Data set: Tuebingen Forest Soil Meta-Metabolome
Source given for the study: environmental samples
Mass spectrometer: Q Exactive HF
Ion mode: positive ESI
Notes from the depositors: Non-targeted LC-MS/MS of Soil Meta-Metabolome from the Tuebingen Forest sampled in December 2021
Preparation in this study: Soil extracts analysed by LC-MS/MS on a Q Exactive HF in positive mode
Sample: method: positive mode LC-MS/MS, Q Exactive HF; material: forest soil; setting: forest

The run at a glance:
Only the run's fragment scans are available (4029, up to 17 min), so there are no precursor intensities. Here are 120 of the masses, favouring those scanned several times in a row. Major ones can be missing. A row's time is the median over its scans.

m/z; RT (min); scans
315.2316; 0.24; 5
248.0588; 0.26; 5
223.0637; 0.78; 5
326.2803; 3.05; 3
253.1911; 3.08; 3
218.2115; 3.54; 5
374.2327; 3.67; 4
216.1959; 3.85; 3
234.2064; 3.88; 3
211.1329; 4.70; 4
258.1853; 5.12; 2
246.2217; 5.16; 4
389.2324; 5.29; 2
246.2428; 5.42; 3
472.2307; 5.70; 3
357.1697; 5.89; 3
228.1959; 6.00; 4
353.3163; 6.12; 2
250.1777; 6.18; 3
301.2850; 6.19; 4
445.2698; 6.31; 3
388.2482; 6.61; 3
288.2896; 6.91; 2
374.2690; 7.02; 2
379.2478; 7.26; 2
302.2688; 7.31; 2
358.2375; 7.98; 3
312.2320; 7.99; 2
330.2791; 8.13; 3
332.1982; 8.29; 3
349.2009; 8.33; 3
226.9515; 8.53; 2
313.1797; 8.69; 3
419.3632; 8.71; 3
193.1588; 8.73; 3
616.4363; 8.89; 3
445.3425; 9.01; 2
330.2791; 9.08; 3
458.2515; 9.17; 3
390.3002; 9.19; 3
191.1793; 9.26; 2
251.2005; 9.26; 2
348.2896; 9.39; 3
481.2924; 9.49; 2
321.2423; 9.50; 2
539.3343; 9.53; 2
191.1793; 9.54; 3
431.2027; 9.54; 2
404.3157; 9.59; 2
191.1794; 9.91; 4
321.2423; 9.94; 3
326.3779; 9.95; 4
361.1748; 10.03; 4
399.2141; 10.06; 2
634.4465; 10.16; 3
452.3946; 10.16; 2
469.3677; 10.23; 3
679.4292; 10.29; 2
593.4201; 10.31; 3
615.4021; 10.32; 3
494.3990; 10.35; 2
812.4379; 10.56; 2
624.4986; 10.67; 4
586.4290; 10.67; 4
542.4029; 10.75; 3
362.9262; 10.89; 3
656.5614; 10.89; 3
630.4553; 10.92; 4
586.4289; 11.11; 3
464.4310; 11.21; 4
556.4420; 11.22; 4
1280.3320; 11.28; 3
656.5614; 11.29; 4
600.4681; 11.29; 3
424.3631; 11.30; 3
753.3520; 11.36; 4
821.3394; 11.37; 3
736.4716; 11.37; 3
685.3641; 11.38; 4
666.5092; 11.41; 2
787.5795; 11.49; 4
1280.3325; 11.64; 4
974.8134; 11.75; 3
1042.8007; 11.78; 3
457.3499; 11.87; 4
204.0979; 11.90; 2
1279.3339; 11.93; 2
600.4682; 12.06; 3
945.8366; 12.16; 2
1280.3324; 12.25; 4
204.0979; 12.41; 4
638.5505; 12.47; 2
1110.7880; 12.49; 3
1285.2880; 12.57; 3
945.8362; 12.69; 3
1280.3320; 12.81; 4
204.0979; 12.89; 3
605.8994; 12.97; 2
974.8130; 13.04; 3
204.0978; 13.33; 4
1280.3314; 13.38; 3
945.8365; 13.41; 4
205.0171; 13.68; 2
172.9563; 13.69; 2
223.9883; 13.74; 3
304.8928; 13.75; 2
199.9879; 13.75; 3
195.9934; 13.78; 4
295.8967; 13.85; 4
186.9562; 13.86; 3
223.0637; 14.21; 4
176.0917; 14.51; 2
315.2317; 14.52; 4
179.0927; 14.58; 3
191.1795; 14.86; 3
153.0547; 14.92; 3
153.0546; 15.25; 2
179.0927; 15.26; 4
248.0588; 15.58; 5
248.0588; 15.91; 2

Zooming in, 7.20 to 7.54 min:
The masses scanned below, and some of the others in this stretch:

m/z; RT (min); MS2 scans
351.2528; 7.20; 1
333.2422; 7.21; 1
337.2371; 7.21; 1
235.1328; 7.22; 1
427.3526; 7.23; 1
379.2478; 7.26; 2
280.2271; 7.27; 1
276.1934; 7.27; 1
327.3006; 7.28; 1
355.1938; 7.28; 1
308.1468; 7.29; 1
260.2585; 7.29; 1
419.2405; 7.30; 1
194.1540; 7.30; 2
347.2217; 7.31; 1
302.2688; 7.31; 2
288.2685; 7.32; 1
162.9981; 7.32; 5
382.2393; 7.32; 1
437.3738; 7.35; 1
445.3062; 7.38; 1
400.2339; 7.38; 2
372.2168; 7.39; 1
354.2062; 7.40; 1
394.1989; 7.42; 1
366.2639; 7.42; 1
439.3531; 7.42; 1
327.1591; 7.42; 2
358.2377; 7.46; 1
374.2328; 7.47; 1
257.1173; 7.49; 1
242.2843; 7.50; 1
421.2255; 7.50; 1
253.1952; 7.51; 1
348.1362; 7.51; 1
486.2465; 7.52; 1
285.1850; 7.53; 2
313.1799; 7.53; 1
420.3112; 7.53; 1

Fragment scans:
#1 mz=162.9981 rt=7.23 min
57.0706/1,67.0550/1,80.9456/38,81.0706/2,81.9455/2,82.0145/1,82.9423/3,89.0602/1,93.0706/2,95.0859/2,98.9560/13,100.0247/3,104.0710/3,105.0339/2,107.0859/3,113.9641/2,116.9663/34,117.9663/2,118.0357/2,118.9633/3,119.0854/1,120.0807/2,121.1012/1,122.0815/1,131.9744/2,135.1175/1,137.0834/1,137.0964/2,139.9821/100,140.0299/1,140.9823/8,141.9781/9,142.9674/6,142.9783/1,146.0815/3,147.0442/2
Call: Likely inorganic or metal-containing ion.

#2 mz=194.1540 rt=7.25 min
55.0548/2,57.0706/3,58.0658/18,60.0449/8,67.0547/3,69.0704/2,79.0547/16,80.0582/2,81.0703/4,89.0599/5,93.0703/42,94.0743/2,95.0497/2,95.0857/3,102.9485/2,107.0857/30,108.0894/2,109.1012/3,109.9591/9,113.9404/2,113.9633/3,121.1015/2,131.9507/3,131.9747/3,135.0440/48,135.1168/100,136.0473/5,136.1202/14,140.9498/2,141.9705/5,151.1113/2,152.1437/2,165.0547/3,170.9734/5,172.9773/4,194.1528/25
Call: Ion formula C12H20NO+; adduct and structure open.
Peak assignments:
  58.0658: C3H8N+ (C9H12O lost)
  60.0449: C2H6NO+ (C10H14 lost)
  79.0547: C6H7+ (C6H13NO lost)
  81.0703: C6H9+ (C6H11NO lost)
  93.0703: C7H9+ (C5H11NO lost)
  107.0857: C8H11+ (C4H9NO lost)
  135.1168: C10H15+ (C2H5NO lost)
  194.1528: C12H20NO+ (precursor)

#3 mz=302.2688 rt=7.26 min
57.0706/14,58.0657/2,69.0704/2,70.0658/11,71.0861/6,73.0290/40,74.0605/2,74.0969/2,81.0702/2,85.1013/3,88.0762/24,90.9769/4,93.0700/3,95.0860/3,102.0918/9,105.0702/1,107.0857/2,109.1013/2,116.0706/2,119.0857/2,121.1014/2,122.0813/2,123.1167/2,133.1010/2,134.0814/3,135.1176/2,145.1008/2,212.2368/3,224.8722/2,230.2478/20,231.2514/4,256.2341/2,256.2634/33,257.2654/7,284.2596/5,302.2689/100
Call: Ion C17H36NO3+, likely [M+H]+ of C17H35NO3; structure open.
Peak assignments:
  57.0706: C4H9+
  58.0657: C3H8N+
  69.0704: C5H9+
  70.0658: C4H8N+
  71.0861: C5H11+
  73.0290: C3H5O2+
  74.0605: C3H8NO+
  74.0969: C4H12N+
  81.0702: C6H9+
  85.1013: C6H13+
  88.0762: C4H10NO+
  93.0700: C7H9+
  95.0860: C7H11+
  102.0918: C5H12NO+
  107.0857: C8H11+
  109.1013: C8H13+
  116.0706: C5H10NO2+ (C12H26O lost)
  119.0857: C9H11+
  122.0813: C4H12NO3+ (C13H24 lost)
  123.1167: C9H15+
  134.0814: C5H12NO3+ (C12H24 lost)
  145.1008: C11H13+
  212.2368: C14H30N+ (C3H6O3 lost)
  230.2478: C14H32NO+ (C3H4O2 lost)
  256.2634: C16H34NO+ (CH2O2 lost)
  284.2596: C17H34NO2+ (H2O lost)
  302.2689: C17H36NO3+ (precursor)

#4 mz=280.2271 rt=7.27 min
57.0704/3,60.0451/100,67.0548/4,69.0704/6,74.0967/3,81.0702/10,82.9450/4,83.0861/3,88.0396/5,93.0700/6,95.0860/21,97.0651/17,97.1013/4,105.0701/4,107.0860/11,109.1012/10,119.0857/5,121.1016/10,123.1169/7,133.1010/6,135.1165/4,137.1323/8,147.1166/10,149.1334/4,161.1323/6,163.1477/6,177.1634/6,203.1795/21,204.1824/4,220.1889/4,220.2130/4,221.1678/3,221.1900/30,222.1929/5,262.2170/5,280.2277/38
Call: Ion formula C17H30NO2+; adduct and structure open.
Peak assignments:
  60.0451: C2H6NO+
  69.0704: C5H9+
  81.0702: C6H9+ (C11H21NO2 lost)
  88.0396: C3H6NO2+ (C14H24 lost)
  93.0700: C7H9+ (C10H21NO2 lost)
  95.0860: C7H11+ (C10H19NO2 lost)
  97.0651: C6H9O+ (C11H21NO lost)
  107.0860: C8H11+ (C9H19NO2 lost)
  109.1012: C8H13+ (C9H17NO2 lost)
  119.0857: C9H11+ (C8H19NO2 lost)
  123.1169: C9H15+ (C8H15NO2 lost)
  135.1165: C10H15+ (C7H15NO2 lost)
  137.1323: C10H17+ (C7H13NO2 lost)
  147.1166: C11H15+ (C6H15NO2 lost)
  149.1334: C11H17+ (C6H13NO2 lost)
  161.1323: C12H17+ (C5H13NO2 lost)
  163.1477: C12H19+ (C5H11NO2 lost)
  177.1634: C13H21+ (C4H9NO2 lost)
  203.1795: C15H23+ (C2H7NO2 lost)
  221.1900: C15H25O+ (C2H5NO lost)
  262.2170: C17H28NO+ (H2O lost)
  280.2277: C17H30NO2+ (precursor)

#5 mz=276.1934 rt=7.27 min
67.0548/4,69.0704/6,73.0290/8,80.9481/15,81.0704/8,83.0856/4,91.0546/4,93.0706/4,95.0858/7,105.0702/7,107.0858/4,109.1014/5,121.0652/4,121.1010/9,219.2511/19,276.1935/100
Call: Ion formula C15H27NNaO2+; adduct and structure open. Another ion of the same compound would help confirm this.
Peak assignments:
  67.0548: C5H7+
  69.0704: C5H9+
  73.0290: C3H5O2+
  81.0704: C6H9+ (C9H18NNaO2 lost)
  83.0856: C6H11+ (C9H16NNaO2 lost)
  91.0546: C7H7+
  93.0706: C7H9+ (C8H18NNaO2 lost)
  95.0858: C7H11+ (C8H16NNaO2 lost)
  105.0702: C8H9+
  107.0858: C8H11+ (C7H16NNaO2 lost)
  109.1014: C8H13+ (C7H14NNaO2 lost)
  121.0652: C8H9O+
  276.1935: C15H27NNaO2+ (precursor)

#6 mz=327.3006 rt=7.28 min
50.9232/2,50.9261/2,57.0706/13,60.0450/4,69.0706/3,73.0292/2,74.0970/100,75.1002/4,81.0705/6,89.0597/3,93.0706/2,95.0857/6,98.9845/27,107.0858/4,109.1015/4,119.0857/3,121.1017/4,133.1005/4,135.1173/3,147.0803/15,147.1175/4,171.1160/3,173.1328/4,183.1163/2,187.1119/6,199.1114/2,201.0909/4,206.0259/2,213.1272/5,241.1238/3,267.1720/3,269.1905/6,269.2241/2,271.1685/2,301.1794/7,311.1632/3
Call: Ion formula C19H39N2O2+; adduct and structure open.
Peak assignments:
  57.0706: C4H9+
  74.0970: C4H12N+
  81.0705: C6H9+
  95.0857: C7H11+
  109.1015: C8H13+
  147.0803: C10H11O+

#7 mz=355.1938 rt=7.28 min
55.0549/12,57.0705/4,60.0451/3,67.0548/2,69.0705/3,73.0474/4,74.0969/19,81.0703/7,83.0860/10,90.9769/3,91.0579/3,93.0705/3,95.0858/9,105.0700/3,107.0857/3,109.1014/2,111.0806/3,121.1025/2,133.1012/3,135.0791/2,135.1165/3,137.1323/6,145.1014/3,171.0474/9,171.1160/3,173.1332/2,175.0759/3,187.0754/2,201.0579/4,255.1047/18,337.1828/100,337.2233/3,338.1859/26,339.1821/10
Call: Formula candidates: C20H24FN4O+, score 0.73. Top candidate: [M+H]+ of C20H23FN4O. Under C20H24FN4O+: fragments: 337.1828 C20H22FN4+, 255.1047 C14H12FN4+, 137.1323 C10H17+, 95.0858 C7H11+, 83.0860 C6H11+, 81.0703 C6H9+, 74.0969 C4H12N+, 55.0549 C4H7+. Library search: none.

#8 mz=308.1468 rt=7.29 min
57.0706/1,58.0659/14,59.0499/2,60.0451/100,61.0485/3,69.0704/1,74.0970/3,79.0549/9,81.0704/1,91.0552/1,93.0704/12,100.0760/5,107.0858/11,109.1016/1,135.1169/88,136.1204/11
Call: Small ions: 135.1169 C10H15+, 107.0858 C8H11+, 100.0760 C5H10NO+, 93.0704 C7H9+. Formula: undetermined. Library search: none.

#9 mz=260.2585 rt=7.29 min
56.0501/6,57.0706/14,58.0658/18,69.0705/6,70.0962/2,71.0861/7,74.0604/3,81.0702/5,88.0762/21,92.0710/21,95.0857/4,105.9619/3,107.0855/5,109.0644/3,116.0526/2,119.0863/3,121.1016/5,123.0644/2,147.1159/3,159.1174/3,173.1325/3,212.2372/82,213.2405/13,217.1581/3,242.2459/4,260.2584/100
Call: Ion formula C15H34NO2+; adduct and structure open.
Structure candidates, most likely first:
  0.25 N-(2-hydroxyethyl)-N-methyldodecan-1-amine oxide, CCCCCCCCCCCC[N+](C)([O-])CCO as [M+H]+
  0.17 dodecyl-bis(hydroxymethyl)-methylazanium, CCCCCCCCCCCC[N+](C)(CO)CO as [M]+
  0.58 other
Peak assignments:
  56.0501: C3H6N+
  57.0706: C4H9+
  58.0658: C3H8N+
  69.0705: C5H9+
  71.0861: C5H11+ (C10H23NO2 lost)
  81.0702: C6H9+
  88.0762: C4H10NO+ (C11H24O lost)
  92.0710: C3H10NO2+ (C12H24 lost)
  95.0857: C7H11+
  107.0855: C8H11+
  212.2372: C14H30N+ (CH4O2 lost)
  260.2584: C15H34NO2+ (precursor)

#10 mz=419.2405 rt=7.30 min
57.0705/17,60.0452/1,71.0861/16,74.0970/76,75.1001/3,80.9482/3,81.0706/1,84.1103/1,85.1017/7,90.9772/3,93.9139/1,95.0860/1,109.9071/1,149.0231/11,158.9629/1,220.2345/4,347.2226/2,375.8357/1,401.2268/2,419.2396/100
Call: Ion formula probably C22H36NaO6+.

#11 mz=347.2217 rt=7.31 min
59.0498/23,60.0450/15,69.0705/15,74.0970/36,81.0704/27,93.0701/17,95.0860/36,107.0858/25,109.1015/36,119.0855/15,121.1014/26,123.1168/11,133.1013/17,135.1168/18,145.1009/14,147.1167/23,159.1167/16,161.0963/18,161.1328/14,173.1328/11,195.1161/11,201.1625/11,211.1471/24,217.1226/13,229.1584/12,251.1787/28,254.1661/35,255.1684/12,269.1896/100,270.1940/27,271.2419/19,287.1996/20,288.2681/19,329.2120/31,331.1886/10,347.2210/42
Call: Ion C21H31O4+, likely [M+H]+ of C21H30O4; structure open.
Peak assignments:
  59.0498: C3H7O+
  69.0705: C5H9+
  81.0704: C6H9+
  93.0701: C7H9+
  95.0860: C7H11+
  107.0858: C8H11+
  109.1015: C8H13+
  119.0855: C9H11+
  123.1168: C9H15+
  135.1168: C10H15+
  145.1009: C11H13+
  147.1167: C11H15+
  159.1167: C12H15+ (C9H16O4 lost)
  161.0963: C11H13O+ (C10H18O3 lost)
  161.1328: C12H17+ (C9H14O4 lost)
  173.1328: C13H17+ (C8H14O4 lost)
  217.1226: C14H17O2+ (C7H14O2 lost)
  229.1584: C16H21O+ (C5H10O3 lost)
  254.1661: C18H22O+•
  269.1896: C19H25O+ (C2H6O3 lost)
  329.2120: C21H29O3+ (H2O lost)
  347.2210: C21H31O4+ (precursor)

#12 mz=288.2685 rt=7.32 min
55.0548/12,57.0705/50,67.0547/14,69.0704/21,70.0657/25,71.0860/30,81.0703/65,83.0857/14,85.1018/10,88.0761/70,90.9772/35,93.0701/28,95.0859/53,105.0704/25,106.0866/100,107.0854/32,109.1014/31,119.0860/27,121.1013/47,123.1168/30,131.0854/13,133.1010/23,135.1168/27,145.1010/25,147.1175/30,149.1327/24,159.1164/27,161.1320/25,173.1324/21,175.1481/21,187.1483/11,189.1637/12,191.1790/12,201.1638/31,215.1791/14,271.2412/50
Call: Ion formula probably C20H34N+.
Structure candidates for C20H33N [M+H]+, most likely first:
  0.20 CC(C)C1=CC2=CCC3C(C)(CN)CCCC3(C)C2CC1
  0.14 CC(=CCN)CC=CC(C)C=CC1=C(C)CCCC1(C)C
  0.05 CC(C=CC1=C(C)CCCC1(C)C)=CCCC(C)=CCN
  0.61 other
Peak assignments:
  55.0548: C4H7+
  57.0705: C4H9+
  67.0547: C5H7+
  69.0704: C5H9+
  70.0657: C4H8N+
  71.0860: C5H11+
  81.0703: C6H9+
  83.0857: C6H11+
  85.1018: C6H13+
  93.0701: C7H9+ (C13H25N lost)
  95.0859: C7H11+ (C13H23N lost)
  105.0704: C8H9+ (C12H25N lost)
  107.0854: C8H11+ (C12H23N lost)
  109.1014: C8H13+ (C12H21N lost)
  119.0860: C9H11+ (C11H23N lost)
  123.1168: C9H15+ (C11H19N lost)
  131.0854: C10H11+ (C10H23N lost)
  135.1168: C10H15+ (C10H19N lost)
  145.1010: C11H13+ (C9H21N lost)
  147.1175: C11H15+ (C9H19N lost)
  149.1327: C11H17+ (C9H17N lost)
  159.1164: C12H15+ (C8H19N lost)
  161.1320: C12H17+ (C8H17N lost)
  173.1324: C13H17+ (C7H17N lost)
  175.1481: C13H19+ (C7H15N lost)
  187.1483: C14H19+ (C6H15N lost)
  189.1637: C14H21+ (C6H13N lost)
  191.1790: C14H23+ (C6H11N lost)
  201.1638: C15H21+ (C5H13N lost)
  215.1791: C16H23+ (C4H11N lost)

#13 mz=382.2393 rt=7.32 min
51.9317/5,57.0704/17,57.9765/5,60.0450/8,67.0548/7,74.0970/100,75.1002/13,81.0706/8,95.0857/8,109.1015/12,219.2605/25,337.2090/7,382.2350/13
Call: Small ions: 109.1015 C8H13+, 95.0857 C7H11+, 74.0970 C4H12N+, 67.0548 C5H7+, 60.0450 C2H6NO+, 57.0704 C4H9+. Formula: undetermined. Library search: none.

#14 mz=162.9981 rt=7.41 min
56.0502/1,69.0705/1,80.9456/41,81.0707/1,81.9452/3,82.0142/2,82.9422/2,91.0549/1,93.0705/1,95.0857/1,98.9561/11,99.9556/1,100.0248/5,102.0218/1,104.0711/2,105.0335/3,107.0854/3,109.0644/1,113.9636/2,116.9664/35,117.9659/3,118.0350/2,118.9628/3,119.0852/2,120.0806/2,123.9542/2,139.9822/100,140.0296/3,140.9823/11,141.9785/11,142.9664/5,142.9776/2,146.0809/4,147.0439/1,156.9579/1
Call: Likely inorganic or metal-containing ion.

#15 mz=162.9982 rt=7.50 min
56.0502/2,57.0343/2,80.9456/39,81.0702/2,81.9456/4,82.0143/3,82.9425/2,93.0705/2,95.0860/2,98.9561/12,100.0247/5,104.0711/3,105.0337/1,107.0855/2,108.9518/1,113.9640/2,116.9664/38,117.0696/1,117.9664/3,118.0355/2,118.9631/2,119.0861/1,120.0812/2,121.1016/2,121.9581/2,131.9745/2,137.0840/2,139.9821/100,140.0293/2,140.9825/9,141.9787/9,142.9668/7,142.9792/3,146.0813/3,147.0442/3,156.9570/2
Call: Likely inorganic or metal-containing ion.

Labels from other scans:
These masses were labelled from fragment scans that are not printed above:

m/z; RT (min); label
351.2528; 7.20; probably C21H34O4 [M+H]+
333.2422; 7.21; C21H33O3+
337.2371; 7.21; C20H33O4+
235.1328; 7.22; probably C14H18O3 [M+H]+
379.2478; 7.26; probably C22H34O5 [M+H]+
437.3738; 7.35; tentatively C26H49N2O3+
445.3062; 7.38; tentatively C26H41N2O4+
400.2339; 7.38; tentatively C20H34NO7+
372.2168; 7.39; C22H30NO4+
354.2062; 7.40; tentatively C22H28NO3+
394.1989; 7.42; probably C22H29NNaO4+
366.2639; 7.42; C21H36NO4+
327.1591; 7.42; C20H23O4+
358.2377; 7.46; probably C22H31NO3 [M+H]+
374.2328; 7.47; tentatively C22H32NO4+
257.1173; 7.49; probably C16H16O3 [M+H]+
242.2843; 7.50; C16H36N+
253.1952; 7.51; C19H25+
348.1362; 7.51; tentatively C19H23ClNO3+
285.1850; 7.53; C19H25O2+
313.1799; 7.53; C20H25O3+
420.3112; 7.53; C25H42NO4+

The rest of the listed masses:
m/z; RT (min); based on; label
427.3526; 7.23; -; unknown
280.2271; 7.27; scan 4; C17H30NO2+
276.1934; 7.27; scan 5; probably C15H27NNaO2+
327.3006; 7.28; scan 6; C19H39N2O2+
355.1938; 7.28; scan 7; unknown
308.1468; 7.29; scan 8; unknown
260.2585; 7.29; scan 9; C15H34NO2+
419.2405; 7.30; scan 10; tentatively C22H36NaO6+
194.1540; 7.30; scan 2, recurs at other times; C12H20NO+ (perhaps background, or a peak's tail)
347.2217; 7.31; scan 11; probably C21H30O4 [M+H]+
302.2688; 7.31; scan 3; probably C17H35NO3 [M+H]+
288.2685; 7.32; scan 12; tentatively C20H34N+
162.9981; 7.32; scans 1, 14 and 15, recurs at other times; probably an inorganic or metal-containing ion (perhaps background, or a peak's tail)
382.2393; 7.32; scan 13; unknown
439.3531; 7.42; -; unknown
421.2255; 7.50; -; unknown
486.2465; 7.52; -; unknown